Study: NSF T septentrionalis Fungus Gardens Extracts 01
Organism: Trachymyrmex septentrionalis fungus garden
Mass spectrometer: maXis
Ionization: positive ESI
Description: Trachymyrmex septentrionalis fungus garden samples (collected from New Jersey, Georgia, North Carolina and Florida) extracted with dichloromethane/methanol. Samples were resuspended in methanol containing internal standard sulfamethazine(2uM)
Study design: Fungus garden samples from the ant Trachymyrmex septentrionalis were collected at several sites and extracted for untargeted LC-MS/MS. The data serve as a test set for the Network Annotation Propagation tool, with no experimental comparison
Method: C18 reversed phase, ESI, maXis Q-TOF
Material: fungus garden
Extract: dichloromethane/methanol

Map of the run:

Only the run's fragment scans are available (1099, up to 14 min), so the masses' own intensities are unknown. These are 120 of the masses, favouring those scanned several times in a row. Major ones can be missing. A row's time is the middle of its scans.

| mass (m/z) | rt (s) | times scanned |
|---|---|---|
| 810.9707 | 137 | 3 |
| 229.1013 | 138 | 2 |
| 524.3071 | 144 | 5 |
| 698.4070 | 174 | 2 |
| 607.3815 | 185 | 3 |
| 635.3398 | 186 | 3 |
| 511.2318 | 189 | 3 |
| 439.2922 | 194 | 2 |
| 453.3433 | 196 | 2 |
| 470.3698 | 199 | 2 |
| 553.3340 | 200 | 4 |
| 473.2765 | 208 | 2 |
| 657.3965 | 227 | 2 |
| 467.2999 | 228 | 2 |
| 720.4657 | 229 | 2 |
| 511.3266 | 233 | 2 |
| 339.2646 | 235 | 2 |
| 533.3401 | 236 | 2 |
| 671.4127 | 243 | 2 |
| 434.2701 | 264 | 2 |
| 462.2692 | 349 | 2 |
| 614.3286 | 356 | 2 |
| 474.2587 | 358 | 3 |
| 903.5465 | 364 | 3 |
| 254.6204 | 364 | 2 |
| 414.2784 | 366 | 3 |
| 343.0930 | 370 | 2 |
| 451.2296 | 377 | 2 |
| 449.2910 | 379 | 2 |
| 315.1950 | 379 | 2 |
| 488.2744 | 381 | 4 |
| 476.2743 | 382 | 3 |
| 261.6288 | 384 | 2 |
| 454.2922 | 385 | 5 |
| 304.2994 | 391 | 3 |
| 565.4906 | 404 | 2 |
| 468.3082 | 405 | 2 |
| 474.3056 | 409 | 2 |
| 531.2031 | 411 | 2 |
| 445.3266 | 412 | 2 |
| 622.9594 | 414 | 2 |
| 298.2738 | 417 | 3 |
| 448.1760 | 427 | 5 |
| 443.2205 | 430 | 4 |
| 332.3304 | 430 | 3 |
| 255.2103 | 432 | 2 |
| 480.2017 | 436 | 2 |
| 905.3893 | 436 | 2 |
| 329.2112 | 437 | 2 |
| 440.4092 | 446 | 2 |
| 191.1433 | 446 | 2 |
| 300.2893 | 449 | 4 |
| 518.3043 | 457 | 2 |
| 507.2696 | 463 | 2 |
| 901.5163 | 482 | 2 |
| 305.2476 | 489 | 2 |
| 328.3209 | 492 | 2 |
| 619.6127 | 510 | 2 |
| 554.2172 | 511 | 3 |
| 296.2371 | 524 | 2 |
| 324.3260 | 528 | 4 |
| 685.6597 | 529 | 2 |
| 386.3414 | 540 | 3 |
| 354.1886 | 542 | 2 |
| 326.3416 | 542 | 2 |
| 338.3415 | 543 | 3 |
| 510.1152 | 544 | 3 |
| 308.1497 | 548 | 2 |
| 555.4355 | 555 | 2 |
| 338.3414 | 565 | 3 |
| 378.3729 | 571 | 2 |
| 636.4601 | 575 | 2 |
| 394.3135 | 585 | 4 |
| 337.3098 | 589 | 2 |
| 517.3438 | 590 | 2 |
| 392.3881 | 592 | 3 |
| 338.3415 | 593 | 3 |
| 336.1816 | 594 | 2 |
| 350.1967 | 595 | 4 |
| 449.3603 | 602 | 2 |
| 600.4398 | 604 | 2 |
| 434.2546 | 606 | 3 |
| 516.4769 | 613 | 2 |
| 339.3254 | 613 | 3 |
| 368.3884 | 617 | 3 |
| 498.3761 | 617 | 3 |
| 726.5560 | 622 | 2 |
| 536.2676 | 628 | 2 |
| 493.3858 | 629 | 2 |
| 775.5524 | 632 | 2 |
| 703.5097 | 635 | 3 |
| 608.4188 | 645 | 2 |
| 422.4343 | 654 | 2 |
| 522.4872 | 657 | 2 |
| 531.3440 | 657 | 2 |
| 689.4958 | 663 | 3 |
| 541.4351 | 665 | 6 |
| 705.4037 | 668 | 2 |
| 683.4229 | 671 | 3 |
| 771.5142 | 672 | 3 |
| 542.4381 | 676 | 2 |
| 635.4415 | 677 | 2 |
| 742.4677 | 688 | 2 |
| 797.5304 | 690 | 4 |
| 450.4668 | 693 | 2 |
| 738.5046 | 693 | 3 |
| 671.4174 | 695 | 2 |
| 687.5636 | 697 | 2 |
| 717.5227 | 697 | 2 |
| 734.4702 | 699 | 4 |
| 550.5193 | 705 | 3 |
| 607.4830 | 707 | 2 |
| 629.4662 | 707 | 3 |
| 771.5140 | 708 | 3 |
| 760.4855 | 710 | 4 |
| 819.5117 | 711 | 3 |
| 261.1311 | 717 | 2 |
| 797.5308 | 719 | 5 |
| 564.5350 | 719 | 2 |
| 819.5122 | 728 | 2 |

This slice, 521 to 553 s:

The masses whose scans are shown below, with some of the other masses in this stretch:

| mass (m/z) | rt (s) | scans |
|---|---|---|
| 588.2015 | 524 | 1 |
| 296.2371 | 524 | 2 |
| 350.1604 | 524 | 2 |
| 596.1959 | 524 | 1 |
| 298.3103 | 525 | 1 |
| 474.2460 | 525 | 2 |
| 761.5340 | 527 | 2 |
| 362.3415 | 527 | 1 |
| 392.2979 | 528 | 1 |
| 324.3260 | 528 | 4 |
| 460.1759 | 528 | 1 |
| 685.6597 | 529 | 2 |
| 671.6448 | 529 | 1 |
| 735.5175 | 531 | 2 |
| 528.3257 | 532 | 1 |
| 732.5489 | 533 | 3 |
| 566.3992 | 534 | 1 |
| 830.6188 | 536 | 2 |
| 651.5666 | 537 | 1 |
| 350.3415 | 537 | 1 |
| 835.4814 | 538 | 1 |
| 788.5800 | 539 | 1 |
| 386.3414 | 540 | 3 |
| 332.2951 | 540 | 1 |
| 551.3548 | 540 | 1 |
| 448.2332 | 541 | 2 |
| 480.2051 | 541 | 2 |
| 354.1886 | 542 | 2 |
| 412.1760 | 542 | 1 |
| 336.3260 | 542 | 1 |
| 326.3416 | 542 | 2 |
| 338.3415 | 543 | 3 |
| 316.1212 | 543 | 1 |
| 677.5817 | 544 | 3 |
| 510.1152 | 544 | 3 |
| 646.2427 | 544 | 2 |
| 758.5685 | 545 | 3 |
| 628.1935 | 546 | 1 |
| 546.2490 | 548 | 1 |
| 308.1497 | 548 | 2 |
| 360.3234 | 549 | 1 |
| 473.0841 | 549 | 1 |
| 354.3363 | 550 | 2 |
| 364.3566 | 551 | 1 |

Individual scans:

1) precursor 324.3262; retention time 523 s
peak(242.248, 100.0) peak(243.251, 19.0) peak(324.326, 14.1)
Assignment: Ion C21H42NO+, likely [M+H]+ of C21H41NO; structure open. Estimated probability 0.96.
Peaks:
242.248 = C15H32NO+ (loss of C6H10)
324.326 = C21H42NO+ (precursor)
Candidates for C21H41NO [M+H]+, with the chance of each:
CCCCCCCCCCCCCCC(=O)NC1CCCCC1 (in silico), p=0.10
not listed, p=0.90

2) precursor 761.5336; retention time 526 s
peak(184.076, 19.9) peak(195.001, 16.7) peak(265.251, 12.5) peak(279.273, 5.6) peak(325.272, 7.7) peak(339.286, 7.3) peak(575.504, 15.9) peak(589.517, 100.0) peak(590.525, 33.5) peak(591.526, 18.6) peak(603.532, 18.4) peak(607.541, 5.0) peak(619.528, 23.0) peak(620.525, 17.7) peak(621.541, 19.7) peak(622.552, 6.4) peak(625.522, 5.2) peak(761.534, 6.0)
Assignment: Tentative composition C41H78O10P+.
Peaks:
325.272 = C20H37O3+
575.504 = C37H67O4+ (loss of C4H11O6P)
589.517 = C38H69O4+ (loss of C3H9O6P)
590.525 = C38H70O4+•
603.532 = C39H71O4+ (loss of C2H7O6P)
619.528 = C39H71O5+ (loss of C2H7O5P)
761.534 = C41H78O10P+ (precursor)

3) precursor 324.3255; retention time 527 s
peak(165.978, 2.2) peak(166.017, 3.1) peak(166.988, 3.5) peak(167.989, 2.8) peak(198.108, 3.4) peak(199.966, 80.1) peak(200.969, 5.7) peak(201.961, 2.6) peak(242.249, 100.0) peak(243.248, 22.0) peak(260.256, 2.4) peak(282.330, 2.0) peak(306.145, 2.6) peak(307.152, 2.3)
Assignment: Ion C21H42NO+, likely [M+H]+ of C21H41NO; structure open. Some main peaks are unassigned, so the spectrum may be mixed.

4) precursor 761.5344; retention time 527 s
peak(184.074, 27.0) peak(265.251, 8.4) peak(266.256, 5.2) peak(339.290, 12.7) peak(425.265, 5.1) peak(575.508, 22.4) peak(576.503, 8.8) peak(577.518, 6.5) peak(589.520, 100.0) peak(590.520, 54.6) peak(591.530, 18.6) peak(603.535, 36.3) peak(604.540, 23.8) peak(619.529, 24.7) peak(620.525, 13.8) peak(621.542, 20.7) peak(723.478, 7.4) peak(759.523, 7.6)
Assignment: Tentative composition C41H78O10P+.
Peaks:
339.290 = C21H39O3+
425.265 = C20H42O7P+
577.518 = C37H69O4+ (loss of C4H9O6P)
589.520 = C38H69O4+ (loss of C3H9O6P)
603.535 = C39H71O4+ (loss of C2H7O6P)
604.540 = C39H72O4+•
619.529 = C39H71O5+ (loss of C2H7O5P)
621.542 = C39H73O5+ (loss of C2H5O5P)

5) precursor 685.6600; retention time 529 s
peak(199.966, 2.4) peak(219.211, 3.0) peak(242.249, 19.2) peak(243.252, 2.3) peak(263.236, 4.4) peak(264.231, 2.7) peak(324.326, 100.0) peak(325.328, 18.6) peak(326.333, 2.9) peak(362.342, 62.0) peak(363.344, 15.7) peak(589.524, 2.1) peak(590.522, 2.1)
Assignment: Ranked ion formulas (unconfirmed): C45H85N2O2+ 0.53. Assuming C45H85N2O2+: fragment formulas: 362.342 C24H44NO+, 324.326 C21H42NO+, 263.236 C18H31O+. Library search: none.

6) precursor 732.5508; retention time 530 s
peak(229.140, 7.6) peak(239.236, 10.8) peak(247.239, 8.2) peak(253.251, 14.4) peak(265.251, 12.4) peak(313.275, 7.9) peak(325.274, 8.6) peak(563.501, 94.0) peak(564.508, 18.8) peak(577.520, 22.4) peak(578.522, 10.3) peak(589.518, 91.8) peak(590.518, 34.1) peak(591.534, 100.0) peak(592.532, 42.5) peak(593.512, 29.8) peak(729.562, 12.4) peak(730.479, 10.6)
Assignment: Tentative composition C40H79NO8P+. Estimated probability 0.75.
Peaks:
239.236 = C16H31O+
253.251 = C17H33O+
325.274 = C20H37O3+
563.501 = C36H67O4+ (loss of C4H12NO4P)
577.520 = C37H69O4+ (loss of C3H10NO4P)
589.518 = C38H69O4+
591.534 = C38H71O4+ (loss of C2H8NO4P)
592.532 = C37H70NO4+ (loss of C3H9O4P)
593.512 = C37H69O5+ (loss of C3H10NO3P)

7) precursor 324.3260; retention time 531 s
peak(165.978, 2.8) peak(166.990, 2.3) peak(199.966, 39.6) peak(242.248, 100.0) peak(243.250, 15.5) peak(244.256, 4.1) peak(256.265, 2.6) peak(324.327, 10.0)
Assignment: Ion C21H42NO+, likely [M+H]+ of C21H41NO; structure open. Estimated probability 0.81.
Peaks:
242.248 = C15H32NO+ (loss of C6H10)
324.327 = C21H42NO+ (precursor)
Candidates for C21H41NO [M+H]+, with the chance of each:
CCCCCCCCCCCCCCC(=O)NC1CCCCC1 (in silico), p=0.15
not listed, p=0.85

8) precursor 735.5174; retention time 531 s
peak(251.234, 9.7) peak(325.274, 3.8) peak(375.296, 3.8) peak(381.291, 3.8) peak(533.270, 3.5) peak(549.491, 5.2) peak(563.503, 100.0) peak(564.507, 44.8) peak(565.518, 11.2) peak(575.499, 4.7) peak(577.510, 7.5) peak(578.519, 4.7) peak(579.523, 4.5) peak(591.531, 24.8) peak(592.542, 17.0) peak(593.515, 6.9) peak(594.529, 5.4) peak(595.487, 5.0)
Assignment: Tentative composition C39H76O10P+.
Peaks:
563.503 = C36H67O4+ (loss of C3H9O6P)
565.518 = C36H69O4+ (loss of C3H7O6P)
593.515 = C37H69O5+ (loss of C2H7O5P)
595.487 = C36H68O4P+ (loss of C3H8O6)

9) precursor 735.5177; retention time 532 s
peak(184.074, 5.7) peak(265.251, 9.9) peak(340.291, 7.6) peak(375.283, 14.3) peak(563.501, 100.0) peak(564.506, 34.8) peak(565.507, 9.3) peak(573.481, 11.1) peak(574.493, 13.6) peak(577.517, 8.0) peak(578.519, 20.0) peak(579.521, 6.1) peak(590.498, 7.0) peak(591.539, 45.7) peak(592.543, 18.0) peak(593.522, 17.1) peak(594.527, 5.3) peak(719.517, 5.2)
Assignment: Tentative composition C39H76O10P+.
Peaks:
265.251 = C18H33O+
563.501 = C36H67O4+ (loss of C3H9O6P)
574.493 = C37H66O4+•
577.517 = C37H69O4+ (loss of C2H7O6P)

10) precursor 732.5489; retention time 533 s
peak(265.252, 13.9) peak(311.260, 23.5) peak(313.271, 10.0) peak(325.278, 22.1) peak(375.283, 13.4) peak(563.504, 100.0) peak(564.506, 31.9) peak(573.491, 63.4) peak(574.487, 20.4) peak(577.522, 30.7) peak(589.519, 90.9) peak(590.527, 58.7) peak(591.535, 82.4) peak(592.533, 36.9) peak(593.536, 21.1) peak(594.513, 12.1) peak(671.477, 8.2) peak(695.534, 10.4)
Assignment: The ion is C40H79NO8P+. This scan alone may not settle the call. Estimated probability 0.91.
Peaks:
265.252 = C18H33O+
311.260 = C22H33N+•
563.504 = C36H67O4+ (loss of C4H12NO4P)
589.519 = C38H69O4+
590.527 = C34H73NO4P+ (loss of C6H6O4)
591.535 = C38H71O4+ (loss of C2H8NO4P)

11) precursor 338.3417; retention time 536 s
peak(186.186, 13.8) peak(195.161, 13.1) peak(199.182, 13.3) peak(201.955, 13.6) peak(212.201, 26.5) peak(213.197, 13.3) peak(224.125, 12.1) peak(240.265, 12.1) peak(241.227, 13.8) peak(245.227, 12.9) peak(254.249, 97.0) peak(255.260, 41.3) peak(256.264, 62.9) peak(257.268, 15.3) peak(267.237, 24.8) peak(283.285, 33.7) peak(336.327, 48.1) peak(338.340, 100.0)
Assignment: Tentative composition C22H44NO+.

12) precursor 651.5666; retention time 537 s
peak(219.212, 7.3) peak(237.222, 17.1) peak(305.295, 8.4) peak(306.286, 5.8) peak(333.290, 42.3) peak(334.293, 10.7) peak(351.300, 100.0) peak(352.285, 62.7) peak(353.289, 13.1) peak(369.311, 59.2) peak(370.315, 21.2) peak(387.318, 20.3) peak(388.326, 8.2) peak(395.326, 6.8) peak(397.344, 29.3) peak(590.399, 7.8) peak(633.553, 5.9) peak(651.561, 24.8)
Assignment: Ion C39H75N2O5+, likely [M+H]+ of C39H74N2O5; structure open. Estimated probability 0.98.
Peaks:
219.212 = C16H27+
237.222 = C16H29O+
305.295 = C20H37N2+
333.290 = C21H37N2O+
351.300 = C21H39N2O2+
352.285 = C21H38NO3+
369.311 = C21H41N2O3+
395.326 = C23H43N2O3+
633.553 = C39H73N2O4+ (loss of H2O)
651.561 = C39H75N2O5+ (precursor)
Candidates for C39H74N2O5 [M+H]+, with the chance of each:
CCCCCCCCC=CCCCCCCCC(=O)OC(CCCCCCCCCCCCC)CC(=O)NC(CCCN)C(=O)O (in silico), p=0.08
CCCCCCCCC=CCCCCCCCC(=O)OC(CCCCCCCC)CCCCCCC(=O)NC(CCCN)C(=O)O, p=0.07
not listed, p=0.85

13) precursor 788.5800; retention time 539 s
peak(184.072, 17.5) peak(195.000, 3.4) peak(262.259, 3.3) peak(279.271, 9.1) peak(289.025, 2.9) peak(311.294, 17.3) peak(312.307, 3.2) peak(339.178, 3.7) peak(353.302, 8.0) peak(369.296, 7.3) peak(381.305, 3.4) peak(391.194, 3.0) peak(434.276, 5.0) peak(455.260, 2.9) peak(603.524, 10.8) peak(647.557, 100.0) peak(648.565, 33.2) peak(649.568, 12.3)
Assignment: The ion is C43H83NO9P+. Estimated probability 0.91.
Peaks:
311.294 = C20H39O2+
647.557 = C41H75O5+ (loss of C2H8NO4P)
648.565 = C41H76O5+•

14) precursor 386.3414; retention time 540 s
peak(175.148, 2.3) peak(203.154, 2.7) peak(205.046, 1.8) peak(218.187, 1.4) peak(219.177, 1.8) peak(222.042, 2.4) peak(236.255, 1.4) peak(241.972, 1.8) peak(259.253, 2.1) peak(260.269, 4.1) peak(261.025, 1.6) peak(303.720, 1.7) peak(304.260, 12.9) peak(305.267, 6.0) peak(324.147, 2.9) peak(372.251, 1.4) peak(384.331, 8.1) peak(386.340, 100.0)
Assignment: Tentative composition C26H44NO+. This scan alone may not settle the call.

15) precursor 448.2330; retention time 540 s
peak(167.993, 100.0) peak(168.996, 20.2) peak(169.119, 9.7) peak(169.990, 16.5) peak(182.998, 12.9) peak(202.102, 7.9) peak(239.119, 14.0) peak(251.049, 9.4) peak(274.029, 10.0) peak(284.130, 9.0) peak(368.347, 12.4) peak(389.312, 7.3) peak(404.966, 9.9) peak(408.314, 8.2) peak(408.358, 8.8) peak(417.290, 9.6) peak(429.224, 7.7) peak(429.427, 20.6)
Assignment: Tentative composition C25H38NO2S2+. This scan alone may not settle the call.

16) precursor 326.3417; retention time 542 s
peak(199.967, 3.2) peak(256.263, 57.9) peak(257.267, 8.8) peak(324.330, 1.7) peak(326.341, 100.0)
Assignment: Tentatively amylamine-C16:0, CCCCCCCCCCCCCCCC(=O)NCCCCC or a related isomer (C21H43NO, [M+H]+). This scan alone may not settle the call. Estimated probability 0.67.
Peaks:
256.263 = C16H34NO+ (loss of C5H10)
326.341 = C21H44NO+ (precursor)
Candidates for C21H43NO [M+H]+, with the chance of each:
amylamine-C16:0, CCCCCCCCCCCCCCCC(=O)NCCCCC, p=0.20
not listed, p=0.80

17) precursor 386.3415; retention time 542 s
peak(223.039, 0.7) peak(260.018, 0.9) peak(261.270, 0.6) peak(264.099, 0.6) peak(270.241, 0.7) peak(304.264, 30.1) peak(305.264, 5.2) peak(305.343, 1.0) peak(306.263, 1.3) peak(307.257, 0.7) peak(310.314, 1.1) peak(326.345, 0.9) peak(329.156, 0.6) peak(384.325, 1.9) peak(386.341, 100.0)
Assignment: Tentative composition C26H44NO+. This scan alone may not settle the call. Estimated probability 0.77.
Peaks:
304.264 = C20H34NO+ (loss of C6H10)
386.341 = C26H44NO+ (precursor)

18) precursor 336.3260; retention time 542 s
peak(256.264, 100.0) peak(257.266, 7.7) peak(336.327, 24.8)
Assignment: The ion is C22H42NO+. Estimated probability 0.93.
Peaks:
256.264 = C16H34NO+ (loss of C6H8)
336.327 = C22H42NO+ (precursor)

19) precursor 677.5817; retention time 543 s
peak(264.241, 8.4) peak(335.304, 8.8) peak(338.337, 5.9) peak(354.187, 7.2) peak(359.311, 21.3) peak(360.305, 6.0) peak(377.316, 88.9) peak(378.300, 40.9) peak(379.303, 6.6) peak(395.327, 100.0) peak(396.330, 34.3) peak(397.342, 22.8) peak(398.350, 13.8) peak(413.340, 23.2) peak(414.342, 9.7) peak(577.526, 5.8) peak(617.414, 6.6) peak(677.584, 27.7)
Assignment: Tentatively CCCCCC=CCC=CCCCCCCCCCC(=O)OC(CCCCCCCC)CCCCCCC(=O)NC(CCCN)C(=O)O or a related isomer (C41H76N2O5, [M+H]+). This scan alone may not settle the call. Estimated probability 0.51.
Peaks:
335.304 = C21H39N2O+
377.316 = C23H41N2O2+
378.300 = C23H40NO3+
395.327 = C23H43N2O3+
397.342 = C23H45N2O3+
677.584 = C41H77N2O5+ (precursor)
Candidates for C41H76N2O5 [M+H]+, with the chance of each:
CCCCCC=CCC=CCCCCCCCCCC(=O)OC(CCCCCCCC)CCCCCCC(=O)NC(CCCN)C(=O)O, p=0.22
CCCCCC=CCC=CCCCCCCCCCC(=O)OC(CCCCCCC)CCCCCCCC(=O)NC(CCCN)C(=O)O (in silico), p=0.03
not listed, p=0.75

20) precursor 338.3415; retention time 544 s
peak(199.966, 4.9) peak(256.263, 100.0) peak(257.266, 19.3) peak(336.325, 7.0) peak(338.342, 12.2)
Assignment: Likely N-cyclohexylhexadecanamide, CCCCCCCCCCCCCCCC(=O)NC1CCCCC1 or a close isomer (C22H43NO, [M+H]+). Estimated probability 0.74. Class: Fatty Acyls.
Peaks:
256.263 = C16H34NO+ (loss of C6H10)
338.342 = C22H44NO+ (precursor)

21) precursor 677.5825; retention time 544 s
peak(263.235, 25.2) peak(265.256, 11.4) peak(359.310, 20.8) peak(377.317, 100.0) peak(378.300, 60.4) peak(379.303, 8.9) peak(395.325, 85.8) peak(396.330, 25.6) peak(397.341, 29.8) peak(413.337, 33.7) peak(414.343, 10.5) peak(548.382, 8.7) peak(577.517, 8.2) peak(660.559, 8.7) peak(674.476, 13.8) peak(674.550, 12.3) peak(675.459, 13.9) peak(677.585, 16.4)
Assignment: Tentatively CCCCCCCCC=CCCCCCCCC(=O)OC(C=CCCCCCCCC)CCCCCCC(=O)NC(CCCN)C(=O)O or a related isomer (C41H76N2O5, [M+H]+). Estimated probability 0.52.
Peaks:
377.317 = C23H41N2O2+
378.300 = C23H40NO3+
395.325 = C23H43N2O3+
397.341 = C23H45N2O3+
413.337 = C23H45N2O4+
577.517 = C37H69O4+ (loss of C4H8N2O)
677.585 = C41H77N2O5+ (precursor)
Candidates for C41H76N2O5 [M+H]+, with the chance of each:
CCCCCCCCC=CCCCCCCCC(=O)OC(C=CCCCCCCCC)CCCCCCC(=O)NC(CCCN)C(=O)O, p=0.23
not listed, p=0.77

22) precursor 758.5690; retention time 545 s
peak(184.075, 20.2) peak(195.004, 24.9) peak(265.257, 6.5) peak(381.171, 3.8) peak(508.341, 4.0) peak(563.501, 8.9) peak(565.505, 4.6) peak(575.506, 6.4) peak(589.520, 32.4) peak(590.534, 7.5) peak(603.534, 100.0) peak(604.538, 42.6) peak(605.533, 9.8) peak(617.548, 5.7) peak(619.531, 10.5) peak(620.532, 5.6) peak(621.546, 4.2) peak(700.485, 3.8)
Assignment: The ion is C42H81NO8P+. Estimated probability 0.99.
Peaks:
184.075 = C12H10NO+
563.501 = C36H67O4+ (loss of C6H14NO4P)
589.520 = C38H69O4+ (loss of C4H12NO4P)
603.534 = C39H71O4+ (loss of C3H10NO4P)
617.548 = C40H73O4+ (loss of C2H8NO4P)
619.531 = C39H71O5+ (loss of C3H10NO3P)
621.546 = C39H73O5+ (loss of C3H8NO3P)

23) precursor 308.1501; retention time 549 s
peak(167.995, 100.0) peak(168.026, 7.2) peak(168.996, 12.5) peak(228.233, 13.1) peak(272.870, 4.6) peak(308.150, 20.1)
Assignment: Tentative composition C17H26NS2+. This scan alone may not settle the call. Some main peaks are unassigned, so the spectrum may be mixed.

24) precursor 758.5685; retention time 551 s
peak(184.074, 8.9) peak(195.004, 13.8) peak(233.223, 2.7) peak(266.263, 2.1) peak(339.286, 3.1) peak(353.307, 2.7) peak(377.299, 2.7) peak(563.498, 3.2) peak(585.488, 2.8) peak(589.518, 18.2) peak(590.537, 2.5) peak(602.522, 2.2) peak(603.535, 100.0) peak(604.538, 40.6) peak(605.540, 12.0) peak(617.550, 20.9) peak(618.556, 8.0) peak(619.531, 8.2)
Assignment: The ion is C42H81NO8P+. Estimated probability 0.99. Class: Glycerophospholipids.
Peaks:
184.074 = C5H15NO4P+
589.518 = C38H69O4+ (loss of C4H12NO4P)
603.535 = C39H71O4+ (loss of C3H10NO4P)
617.550 = C40H73O4+ (loss of C2H8NO4P)
618.556 = C36H77NO4P+ (loss of C6H4O4)
619.531 = C39H71O5+ (loss of C3H10NO3P)

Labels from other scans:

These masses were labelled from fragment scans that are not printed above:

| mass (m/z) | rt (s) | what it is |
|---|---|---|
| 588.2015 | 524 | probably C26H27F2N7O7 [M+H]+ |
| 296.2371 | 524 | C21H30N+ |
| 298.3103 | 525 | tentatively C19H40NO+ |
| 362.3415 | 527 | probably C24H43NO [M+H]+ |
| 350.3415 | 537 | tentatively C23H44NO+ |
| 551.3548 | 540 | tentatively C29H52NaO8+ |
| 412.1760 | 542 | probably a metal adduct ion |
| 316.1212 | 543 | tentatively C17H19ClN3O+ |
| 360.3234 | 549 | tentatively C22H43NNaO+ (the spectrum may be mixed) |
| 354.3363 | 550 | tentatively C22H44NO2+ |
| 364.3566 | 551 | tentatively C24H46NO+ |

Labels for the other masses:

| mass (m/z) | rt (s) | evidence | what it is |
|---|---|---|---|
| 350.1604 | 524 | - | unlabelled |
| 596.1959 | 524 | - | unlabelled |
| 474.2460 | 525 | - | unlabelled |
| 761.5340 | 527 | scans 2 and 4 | tentatively C41H78O10P+ |
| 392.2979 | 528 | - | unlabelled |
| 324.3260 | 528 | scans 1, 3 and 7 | probably C21H41NO [M+H]+ |
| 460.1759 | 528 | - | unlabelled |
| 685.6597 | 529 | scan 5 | unlabelled |
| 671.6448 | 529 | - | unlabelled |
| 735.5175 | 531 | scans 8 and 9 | tentatively C39H76O10P+ |
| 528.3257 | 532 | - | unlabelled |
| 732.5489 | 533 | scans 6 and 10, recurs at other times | tentatively C40H79NO8P+ (perhaps background, or a peak's tail) |
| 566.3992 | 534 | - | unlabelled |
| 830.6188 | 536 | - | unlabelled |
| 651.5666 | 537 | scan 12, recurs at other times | probably C39H74N2O5 [M+H]+ (perhaps background, or a peak's tail) |
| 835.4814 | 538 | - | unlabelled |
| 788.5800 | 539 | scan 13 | C43H83NO9P+ |
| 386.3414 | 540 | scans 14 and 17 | tentatively C26H44NO+ |
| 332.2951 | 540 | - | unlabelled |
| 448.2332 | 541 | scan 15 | tentatively C25H38NO2S2+ |
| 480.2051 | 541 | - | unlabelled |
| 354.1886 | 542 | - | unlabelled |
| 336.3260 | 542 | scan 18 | C22H42NO+ |
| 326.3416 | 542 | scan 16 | tentatively amylamine-C16:0 or an isomer, C21H43NO [M+H]+, usually a lab contaminant |
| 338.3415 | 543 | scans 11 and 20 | likely N-cyclohexylhexadecanamide or an isomer, C22H43NO [M+H]+, usually a lab contaminant |
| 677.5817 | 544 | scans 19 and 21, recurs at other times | tentatively CCCCCC=CCC=CCCCCCCCCCC(=O)OC(CCCCCCCC)CCCCCCC(=O)NC(CCCN)C(=O)O or an isomer, C41H76N2O5 [M+H]+ (perhaps background, or a peak's tail) |
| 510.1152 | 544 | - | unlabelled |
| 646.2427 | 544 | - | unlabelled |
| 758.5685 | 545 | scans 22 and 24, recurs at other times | C42H81NO8P+ (perhaps background, or a peak's tail) |
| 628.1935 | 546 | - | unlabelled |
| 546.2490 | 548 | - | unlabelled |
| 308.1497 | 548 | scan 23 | tentatively C17H26NS2+ (the spectrum may be mixed) |
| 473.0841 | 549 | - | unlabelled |